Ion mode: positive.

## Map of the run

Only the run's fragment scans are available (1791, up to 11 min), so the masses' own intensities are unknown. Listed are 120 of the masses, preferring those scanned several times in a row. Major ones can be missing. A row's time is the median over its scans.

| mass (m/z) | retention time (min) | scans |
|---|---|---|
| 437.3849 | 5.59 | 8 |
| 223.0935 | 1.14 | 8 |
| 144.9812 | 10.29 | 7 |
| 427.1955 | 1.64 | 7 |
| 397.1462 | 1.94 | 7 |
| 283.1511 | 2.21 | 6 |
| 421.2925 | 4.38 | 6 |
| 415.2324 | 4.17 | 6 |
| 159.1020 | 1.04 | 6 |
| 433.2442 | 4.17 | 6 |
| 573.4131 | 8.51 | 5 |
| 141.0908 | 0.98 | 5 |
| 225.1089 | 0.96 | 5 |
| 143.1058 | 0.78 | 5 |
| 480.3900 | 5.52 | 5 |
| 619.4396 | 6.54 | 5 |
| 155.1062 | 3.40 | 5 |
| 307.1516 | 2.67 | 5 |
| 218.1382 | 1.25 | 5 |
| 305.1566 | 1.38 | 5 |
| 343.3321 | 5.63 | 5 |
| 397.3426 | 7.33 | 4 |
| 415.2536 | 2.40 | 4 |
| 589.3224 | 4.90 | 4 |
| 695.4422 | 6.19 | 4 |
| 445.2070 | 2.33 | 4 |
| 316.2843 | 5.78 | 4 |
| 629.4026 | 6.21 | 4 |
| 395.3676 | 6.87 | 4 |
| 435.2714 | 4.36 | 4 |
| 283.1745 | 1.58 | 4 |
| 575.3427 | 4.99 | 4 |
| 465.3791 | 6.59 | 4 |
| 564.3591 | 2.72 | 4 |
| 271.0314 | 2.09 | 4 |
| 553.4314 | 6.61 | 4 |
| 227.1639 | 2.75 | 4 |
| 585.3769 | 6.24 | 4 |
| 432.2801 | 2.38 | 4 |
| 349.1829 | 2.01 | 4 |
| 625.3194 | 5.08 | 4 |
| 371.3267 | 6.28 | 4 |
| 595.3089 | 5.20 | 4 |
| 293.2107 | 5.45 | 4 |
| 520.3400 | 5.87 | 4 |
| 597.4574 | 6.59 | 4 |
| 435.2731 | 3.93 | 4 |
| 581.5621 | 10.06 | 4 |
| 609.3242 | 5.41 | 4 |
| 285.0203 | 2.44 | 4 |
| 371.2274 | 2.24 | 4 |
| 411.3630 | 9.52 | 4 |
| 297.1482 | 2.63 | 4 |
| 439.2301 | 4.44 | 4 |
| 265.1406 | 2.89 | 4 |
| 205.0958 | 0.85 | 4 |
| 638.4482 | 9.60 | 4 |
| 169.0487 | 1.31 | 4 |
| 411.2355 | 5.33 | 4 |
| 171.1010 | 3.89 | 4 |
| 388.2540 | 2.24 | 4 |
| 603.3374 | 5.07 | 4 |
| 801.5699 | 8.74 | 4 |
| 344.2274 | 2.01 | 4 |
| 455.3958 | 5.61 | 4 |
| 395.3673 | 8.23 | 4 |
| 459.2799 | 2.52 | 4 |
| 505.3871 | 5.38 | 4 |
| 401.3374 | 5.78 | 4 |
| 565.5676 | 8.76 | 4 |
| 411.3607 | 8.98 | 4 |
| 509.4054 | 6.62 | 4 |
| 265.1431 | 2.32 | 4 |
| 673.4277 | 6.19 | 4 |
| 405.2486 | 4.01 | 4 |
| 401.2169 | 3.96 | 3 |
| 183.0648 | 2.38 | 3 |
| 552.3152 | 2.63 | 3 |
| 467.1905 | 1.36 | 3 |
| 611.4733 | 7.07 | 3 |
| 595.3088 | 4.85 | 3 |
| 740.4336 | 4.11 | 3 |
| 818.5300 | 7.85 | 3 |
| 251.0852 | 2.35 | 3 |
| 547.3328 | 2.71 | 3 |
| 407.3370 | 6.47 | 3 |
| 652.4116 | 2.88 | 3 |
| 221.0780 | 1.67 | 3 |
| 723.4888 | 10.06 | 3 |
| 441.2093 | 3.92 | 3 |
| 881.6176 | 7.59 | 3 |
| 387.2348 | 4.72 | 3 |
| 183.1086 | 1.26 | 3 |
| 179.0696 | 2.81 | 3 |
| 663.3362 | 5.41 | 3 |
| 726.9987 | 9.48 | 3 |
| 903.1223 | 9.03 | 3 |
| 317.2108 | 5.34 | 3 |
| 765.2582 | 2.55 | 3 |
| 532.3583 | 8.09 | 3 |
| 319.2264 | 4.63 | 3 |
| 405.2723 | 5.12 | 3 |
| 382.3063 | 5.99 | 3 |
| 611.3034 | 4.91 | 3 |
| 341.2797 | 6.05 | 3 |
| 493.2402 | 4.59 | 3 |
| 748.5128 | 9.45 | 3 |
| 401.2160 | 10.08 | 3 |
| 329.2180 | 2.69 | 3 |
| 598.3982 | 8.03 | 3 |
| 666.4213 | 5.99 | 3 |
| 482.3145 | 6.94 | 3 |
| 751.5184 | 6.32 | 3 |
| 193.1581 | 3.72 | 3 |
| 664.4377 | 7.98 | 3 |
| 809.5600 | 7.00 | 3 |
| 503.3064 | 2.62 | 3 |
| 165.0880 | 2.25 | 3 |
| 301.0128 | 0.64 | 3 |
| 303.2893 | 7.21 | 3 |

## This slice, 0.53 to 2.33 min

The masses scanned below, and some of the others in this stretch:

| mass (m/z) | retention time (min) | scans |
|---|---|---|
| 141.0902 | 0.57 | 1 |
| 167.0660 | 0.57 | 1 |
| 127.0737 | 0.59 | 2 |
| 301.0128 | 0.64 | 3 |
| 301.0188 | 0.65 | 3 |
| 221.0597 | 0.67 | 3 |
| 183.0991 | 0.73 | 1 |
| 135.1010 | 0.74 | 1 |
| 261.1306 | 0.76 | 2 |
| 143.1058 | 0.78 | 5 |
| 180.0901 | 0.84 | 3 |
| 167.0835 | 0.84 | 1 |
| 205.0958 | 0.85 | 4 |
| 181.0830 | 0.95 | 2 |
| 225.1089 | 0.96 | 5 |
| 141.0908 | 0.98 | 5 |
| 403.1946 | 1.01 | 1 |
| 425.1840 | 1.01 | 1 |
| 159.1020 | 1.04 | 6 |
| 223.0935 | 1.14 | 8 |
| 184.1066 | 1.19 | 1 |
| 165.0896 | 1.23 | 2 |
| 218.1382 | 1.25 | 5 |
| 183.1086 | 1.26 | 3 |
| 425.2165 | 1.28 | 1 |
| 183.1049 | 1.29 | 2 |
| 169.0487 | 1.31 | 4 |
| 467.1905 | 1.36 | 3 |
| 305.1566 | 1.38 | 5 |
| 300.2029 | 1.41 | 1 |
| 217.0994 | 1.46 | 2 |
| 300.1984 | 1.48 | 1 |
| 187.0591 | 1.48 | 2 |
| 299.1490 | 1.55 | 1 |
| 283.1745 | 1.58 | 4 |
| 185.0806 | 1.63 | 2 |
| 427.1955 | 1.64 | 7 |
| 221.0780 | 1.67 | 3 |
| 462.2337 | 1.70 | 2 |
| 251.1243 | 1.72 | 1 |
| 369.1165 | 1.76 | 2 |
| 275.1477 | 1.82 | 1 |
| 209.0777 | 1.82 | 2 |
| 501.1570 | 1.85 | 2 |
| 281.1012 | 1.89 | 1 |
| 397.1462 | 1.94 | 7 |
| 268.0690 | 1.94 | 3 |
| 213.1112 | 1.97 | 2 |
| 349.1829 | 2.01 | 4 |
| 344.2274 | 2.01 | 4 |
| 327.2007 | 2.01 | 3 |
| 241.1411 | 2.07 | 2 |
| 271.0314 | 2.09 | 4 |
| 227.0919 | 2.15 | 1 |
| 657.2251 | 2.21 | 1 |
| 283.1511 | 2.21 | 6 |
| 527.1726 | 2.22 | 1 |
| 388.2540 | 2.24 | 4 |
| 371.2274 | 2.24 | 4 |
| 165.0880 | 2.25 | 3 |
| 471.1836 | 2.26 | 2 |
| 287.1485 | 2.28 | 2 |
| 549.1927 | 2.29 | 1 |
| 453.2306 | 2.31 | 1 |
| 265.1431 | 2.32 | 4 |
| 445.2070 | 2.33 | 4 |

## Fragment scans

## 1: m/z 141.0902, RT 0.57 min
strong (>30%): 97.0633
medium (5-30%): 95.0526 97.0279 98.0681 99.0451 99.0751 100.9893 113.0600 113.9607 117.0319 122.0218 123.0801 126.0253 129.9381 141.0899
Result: Best ion formula, uncertain: C8H13O2+. A better scan would help confirm this.

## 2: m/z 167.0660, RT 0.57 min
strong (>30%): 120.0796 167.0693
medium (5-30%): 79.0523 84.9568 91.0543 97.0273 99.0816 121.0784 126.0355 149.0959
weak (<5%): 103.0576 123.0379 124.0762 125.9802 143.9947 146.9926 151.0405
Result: No confident formula. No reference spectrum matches.

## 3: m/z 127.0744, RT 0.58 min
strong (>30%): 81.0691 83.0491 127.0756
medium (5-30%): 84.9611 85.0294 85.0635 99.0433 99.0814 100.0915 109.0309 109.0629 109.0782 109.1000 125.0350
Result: Neutral losses: H2O to 109.0629, C2H4 to 99.0433, C2H2O to 85.0635, CH2O2 to 81.0691. Low-mass fragments fit 83.0491 C5H7O+, 81.0691 C6H9+. No confident formula. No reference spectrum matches.

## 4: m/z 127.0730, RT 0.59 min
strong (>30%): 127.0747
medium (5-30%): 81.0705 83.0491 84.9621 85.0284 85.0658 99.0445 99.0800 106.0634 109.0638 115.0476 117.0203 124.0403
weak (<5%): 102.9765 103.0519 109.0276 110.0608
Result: Low-mass fragments fit 99.0800 C6H11O+, 83.0491 C5H7O+. No confident formula. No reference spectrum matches.

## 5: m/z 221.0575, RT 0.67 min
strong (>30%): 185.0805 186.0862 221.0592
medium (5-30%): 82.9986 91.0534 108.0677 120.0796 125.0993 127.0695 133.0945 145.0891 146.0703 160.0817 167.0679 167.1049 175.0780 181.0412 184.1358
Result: Ion formula C10H10ClN4+; adduct and structure open. A better scan would help confirm this.

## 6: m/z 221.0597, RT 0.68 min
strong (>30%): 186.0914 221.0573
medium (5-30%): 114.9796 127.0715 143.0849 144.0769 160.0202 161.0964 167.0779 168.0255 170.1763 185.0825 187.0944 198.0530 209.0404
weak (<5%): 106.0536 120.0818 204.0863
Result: Ion formula C10H10ClN4+; adduct and structure open. A better scan would help confirm this.

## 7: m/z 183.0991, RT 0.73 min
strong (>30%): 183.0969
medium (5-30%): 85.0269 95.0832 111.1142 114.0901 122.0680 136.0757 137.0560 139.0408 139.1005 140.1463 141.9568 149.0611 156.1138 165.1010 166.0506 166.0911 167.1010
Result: Likely inorganic or metal-containing ion. A better scan would help confirm this. (p = 0.67)

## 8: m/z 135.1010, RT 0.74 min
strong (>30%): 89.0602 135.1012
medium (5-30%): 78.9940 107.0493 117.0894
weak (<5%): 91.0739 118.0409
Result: C6H15O3+; most likely C6H14O3 as [M+H]+. No structure assigned. A better scan would help confirm this. (p = 0.86).
Fragment ions: m/z 89.0602 C4H9O2+ | m/z 135.1012 C6H15O3+ precursor
Possible structures for C6H14O3 [M+H]+ (probability): 2-(2-Ethoxyethoxy)ethanol, CCOCCOCCO 0.28 | none of these 0.72

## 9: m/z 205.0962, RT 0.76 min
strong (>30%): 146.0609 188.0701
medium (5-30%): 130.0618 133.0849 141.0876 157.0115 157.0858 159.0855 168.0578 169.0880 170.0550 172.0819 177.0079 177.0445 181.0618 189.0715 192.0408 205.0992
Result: Best ion formula, uncertain: C11H13N2O2+. (p = 0.68).
Fragment ions: m/z 188.0701 C11H10NO2+
Possible structures for C11H12N2O2 [M+H]+ (probability): Tryptophan, NC(Cc1c[nH]c2ccccc12)C(=O)O 0.10 | none of these 0.90

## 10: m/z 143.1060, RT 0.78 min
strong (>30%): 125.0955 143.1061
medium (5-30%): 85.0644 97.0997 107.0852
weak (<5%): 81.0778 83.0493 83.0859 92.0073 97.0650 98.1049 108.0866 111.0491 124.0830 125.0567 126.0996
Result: C8H15O2+; most likely C8H14O2 as [M+H]+. No structure assigned. (p = 0.77).
Fragment ions: m/z 83.0859 C6H11+ | m/z 85.0644 C5H9O+ | m/z 107.0852 C8H11+ | m/z 125.0955 C8H13O+ | m/z 143.1061 C8H15O2+ precursor

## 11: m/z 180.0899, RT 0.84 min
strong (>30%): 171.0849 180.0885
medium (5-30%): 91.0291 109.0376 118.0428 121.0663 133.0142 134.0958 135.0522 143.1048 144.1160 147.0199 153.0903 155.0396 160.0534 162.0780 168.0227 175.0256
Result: Neutral losses: H2O to 162.0780. Low-mass fragments fit 134.0958 C9H12N+, 91.0291 C5H3N2+. No confident formula. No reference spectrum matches.

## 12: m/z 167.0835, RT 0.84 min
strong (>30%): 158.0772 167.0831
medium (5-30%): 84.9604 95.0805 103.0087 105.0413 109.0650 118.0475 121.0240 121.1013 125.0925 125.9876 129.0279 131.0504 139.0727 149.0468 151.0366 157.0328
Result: Low-mass fragments fit 109.0650 C7H9O+. No confident formula. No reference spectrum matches.

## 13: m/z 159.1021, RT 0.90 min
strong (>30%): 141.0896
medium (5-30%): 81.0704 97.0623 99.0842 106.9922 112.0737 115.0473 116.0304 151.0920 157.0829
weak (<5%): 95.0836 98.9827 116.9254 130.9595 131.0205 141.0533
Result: C8H15O3+; most likely C8H14O3 as [M+H]+. No structure assigned. A better scan would help confirm this. (p = 0.80).
Fragment ions: m/z 81.0704 C6H9+ | m/z 141.0896 C8H13O2+

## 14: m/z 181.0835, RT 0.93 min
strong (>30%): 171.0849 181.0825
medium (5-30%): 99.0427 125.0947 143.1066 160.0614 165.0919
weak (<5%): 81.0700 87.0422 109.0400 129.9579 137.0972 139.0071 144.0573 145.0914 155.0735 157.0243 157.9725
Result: Best ion formula, uncertain: C8H14NaO3+. A better scan would help confirm this.

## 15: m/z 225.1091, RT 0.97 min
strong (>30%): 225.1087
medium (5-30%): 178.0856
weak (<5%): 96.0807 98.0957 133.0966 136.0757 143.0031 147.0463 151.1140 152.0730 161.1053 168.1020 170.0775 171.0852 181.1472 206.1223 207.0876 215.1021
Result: Best ion formula, uncertain: C10H18NaO4+. A better scan would help confirm this.

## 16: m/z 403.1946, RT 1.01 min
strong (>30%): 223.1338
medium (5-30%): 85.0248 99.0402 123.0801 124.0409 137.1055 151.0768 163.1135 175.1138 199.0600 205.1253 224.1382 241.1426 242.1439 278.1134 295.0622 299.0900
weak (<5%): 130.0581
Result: Ion formula C19H31O9+; adduct and structure open. A better scan would help confirm this.

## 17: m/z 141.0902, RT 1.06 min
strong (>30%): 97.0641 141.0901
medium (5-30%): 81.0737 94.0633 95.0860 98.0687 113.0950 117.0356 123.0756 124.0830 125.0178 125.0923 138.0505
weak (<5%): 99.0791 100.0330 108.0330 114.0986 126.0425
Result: Comes out with scan 13, and the two masses fit one molecule, C8H14O3, as [M+H]+ there and [M+H-H2O]+ here. So this ion is probably C8H13O2+.
Fragment ions: m/z 95.0860 C7H11+ | m/z 97.0641 C6H9O+ | m/z 113.0950 C7H13O+ | m/z 141.0901 C8H13O2+ precursor

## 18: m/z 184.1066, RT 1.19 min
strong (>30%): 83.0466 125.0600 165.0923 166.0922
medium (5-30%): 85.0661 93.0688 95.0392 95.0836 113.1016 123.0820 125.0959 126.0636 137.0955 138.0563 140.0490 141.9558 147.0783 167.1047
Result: Low-mass fragments fit 93.0688 C7H9+. No confident formula. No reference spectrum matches.

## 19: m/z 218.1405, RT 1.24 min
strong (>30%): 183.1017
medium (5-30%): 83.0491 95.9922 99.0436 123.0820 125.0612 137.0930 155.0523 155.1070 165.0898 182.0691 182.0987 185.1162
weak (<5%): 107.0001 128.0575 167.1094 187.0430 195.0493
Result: Neutral losses: H2O + NH3 to 183.1017. Low-mass fragments fit 83.0491 C5H7O+. No confident formula. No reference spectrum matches.

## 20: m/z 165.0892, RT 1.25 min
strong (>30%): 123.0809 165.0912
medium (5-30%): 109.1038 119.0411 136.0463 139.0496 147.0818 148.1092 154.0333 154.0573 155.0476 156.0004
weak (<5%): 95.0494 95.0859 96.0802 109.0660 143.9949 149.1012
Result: Best ion formula, uncertain: C8H14NaO2+. A better scan would help confirm this.

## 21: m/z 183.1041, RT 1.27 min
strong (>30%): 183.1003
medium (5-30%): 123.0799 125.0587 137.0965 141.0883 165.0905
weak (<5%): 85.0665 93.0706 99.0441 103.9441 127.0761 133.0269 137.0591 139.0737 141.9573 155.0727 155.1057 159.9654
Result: No confident formula. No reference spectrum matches.

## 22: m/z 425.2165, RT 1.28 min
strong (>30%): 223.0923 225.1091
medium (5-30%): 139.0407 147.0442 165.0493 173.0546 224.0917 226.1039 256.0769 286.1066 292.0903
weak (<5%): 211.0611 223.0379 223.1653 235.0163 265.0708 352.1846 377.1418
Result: Best ion formula, uncertain: C23H29N4O4+. A better scan would help confirm this. (p = 0.69).
Fragment ions: m/z 147.0442 C9H7O2+ | m/z 173.0546 C6H9N2O4+ | m/z 211.0611 C11H7N4O+ | m/z 224.0917 C11H14NO4+ | m/z 225.1091 C10H15N3O3+• | m/z 265.0708 C14H9N4O2+ | m/z 286.1066 C16H16NO4+

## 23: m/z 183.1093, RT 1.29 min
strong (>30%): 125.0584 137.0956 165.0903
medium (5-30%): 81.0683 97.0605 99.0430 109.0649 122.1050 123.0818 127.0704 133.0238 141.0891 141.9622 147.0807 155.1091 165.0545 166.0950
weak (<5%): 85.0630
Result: No confident formula. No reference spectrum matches.

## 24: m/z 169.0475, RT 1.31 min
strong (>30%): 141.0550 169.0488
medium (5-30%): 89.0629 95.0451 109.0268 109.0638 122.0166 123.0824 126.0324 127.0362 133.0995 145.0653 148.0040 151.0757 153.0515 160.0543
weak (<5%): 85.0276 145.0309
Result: Neutral losses: C2H4O2 to 109.0268. Low-mass fragments fit 85.0276 C4H5O2+. No confident formula. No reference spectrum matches.

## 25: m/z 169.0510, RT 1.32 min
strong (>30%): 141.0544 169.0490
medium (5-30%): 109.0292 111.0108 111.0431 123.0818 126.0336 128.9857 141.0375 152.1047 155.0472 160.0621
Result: Neutral losses: CO to 141.0544, C2H4O2 to 109.0292. Low-mass fragments fit 141.0544 C7H9O3+. No confident formula. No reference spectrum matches.

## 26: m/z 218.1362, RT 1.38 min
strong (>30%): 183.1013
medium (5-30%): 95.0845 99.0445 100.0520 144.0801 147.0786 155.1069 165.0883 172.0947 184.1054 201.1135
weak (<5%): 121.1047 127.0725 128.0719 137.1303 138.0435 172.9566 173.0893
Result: Low-mass fragments fit 95.0845 C7H11+. No confident formula. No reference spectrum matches.

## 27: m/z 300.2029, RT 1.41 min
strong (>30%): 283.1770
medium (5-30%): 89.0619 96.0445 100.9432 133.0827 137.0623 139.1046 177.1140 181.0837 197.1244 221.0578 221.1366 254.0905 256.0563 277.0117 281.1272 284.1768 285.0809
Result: Best ion formula, uncertain: C12H30NO7+. A better scan would help confirm this.

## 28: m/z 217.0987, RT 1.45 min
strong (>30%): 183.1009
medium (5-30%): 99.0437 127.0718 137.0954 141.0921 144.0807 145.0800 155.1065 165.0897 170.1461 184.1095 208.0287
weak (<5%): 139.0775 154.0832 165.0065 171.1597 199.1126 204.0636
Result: Low-mass fragments fit 155.1065 C9H15O2+, 144.0807 C10H10N+, 137.0954 C9H13O+, 99.0437 C5H7O2+. No confident formula. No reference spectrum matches.

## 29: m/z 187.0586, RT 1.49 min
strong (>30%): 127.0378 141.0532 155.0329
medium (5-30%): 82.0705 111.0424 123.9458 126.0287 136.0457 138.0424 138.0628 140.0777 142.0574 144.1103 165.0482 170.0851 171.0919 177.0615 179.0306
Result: Neutral losses: CH4O to 155.0329, CH2O2 to 141.0532, C2H4O2 to 127.0378. No confident formula. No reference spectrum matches.

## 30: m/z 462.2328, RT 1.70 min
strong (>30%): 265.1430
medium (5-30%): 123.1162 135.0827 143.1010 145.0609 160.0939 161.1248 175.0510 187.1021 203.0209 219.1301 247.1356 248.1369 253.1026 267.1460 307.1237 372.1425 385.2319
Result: Best ion formula, uncertain: C21H36NO10+. (p = 0.61).
Fragment ions: m/z 123.1162 C9H15+ | m/z 247.1356 C18H17N+• | m/z 265.1430 C15H21O4+

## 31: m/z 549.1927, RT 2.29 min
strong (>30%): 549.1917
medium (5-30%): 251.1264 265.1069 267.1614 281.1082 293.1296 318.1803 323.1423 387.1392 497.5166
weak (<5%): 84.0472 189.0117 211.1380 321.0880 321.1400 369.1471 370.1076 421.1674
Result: Neutral losses: C6H10O5 to 387.1392. No confident formula. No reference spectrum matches.

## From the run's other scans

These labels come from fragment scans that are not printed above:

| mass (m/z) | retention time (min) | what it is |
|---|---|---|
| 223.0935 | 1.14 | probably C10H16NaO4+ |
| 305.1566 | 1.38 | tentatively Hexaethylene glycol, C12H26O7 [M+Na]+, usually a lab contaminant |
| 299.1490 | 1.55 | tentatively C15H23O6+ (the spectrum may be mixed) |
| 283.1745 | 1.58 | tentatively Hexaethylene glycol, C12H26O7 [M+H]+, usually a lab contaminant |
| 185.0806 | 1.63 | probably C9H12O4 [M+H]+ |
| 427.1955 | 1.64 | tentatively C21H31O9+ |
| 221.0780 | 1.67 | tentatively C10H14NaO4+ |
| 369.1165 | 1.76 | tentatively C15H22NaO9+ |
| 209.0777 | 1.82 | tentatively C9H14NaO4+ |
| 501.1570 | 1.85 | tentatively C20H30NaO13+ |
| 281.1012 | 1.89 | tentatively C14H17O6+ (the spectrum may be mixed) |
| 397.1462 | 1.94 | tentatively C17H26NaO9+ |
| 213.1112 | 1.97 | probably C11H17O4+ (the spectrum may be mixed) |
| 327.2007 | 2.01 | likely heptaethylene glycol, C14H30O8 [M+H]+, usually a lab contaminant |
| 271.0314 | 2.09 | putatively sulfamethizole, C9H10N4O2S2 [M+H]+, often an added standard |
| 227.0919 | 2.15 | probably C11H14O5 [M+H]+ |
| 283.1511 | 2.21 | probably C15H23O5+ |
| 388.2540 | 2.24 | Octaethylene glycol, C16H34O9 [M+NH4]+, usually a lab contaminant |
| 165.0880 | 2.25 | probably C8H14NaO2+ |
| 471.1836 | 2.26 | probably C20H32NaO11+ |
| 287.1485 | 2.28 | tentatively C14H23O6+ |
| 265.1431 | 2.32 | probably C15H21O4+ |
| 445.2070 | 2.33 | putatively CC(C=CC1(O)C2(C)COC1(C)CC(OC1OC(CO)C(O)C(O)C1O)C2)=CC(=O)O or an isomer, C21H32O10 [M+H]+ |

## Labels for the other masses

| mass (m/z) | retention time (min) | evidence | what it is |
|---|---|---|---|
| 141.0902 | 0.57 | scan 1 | tentatively C8H13O2+ |
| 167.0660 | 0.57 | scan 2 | unknown |
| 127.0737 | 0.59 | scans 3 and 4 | unknown |
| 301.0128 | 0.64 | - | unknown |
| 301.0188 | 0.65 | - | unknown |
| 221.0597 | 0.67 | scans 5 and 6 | probably C10H10ClN4+ |
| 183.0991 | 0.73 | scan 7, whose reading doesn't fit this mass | unknown |
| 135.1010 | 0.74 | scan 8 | probably C6H14O3 [M+H]+ |
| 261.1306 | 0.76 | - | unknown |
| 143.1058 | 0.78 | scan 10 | probably C8H14O2 [M+H]+ |
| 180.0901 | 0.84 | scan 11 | unknown |
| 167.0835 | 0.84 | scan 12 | unknown |
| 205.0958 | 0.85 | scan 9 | tentatively C11H13N2O2+ |
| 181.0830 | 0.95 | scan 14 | tentatively C8H14NaO3+ |
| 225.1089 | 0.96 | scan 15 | tentatively C10H18NaO4+ |
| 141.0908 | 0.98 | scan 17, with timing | probably [M+H-H2O]+ of the molecule that gives 159.1020 (C8H14O3) |
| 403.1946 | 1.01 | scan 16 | probably C19H31O9+ |
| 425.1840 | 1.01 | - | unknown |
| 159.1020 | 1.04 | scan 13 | probably C8H14O3 [M+H]+ |
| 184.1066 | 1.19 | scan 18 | unknown |
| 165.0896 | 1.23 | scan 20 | tentatively C8H14NaO2+ |
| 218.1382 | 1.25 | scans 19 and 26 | unknown |
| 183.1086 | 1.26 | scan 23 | unknown |
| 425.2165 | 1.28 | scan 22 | tentatively C23H29N4O4+ |
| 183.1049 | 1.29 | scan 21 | unknown |
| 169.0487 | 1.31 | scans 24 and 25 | unknown |
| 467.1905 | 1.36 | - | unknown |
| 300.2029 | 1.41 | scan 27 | tentatively C12H30NO7+ |
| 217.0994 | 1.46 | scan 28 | unknown |
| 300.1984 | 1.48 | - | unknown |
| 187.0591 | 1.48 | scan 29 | unknown |
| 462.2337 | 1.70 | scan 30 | tentatively C21H36NO10+ |
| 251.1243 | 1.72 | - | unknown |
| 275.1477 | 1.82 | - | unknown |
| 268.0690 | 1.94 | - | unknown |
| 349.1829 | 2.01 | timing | probably [M+Na]+ of the molecule that gives 327.2007 (likely heptaethylene glycol), usually a lab contaminant |
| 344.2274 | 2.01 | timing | probably [M+NH4]+ of the molecule that gives 327.2007 (likely heptaethylene glycol), usually a lab contaminant |
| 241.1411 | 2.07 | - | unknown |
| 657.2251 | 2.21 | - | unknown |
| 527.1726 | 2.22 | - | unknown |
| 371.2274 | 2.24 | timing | probably [M+H]+ of the molecule that gives 388.2540 (Octaethylene glycol), usually a lab contaminant |
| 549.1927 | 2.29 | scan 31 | unknown |
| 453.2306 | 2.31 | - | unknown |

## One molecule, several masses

- At 1.04 min, 2 masses probably come from one molecule, C8H14O3: 159.1020 [M+H]+ and 141.0908 [M+H-H2O]+.
- At 2.01 min, 3 masses probably come from one molecule, likely heptaethylene glycol (C14H30O8), usually a lab contaminant: 327.2007 [M+H]+, 349.1829 [M+Na]+ and 344.2274 [M+NH4]+.
- At 2.24 min, 2 masses probably come from one molecule, Octaethylene glycol (C16H34O9), usually a lab contaminant: 388.2540 [M+NH4]+ and 371.2274 [M+H]+.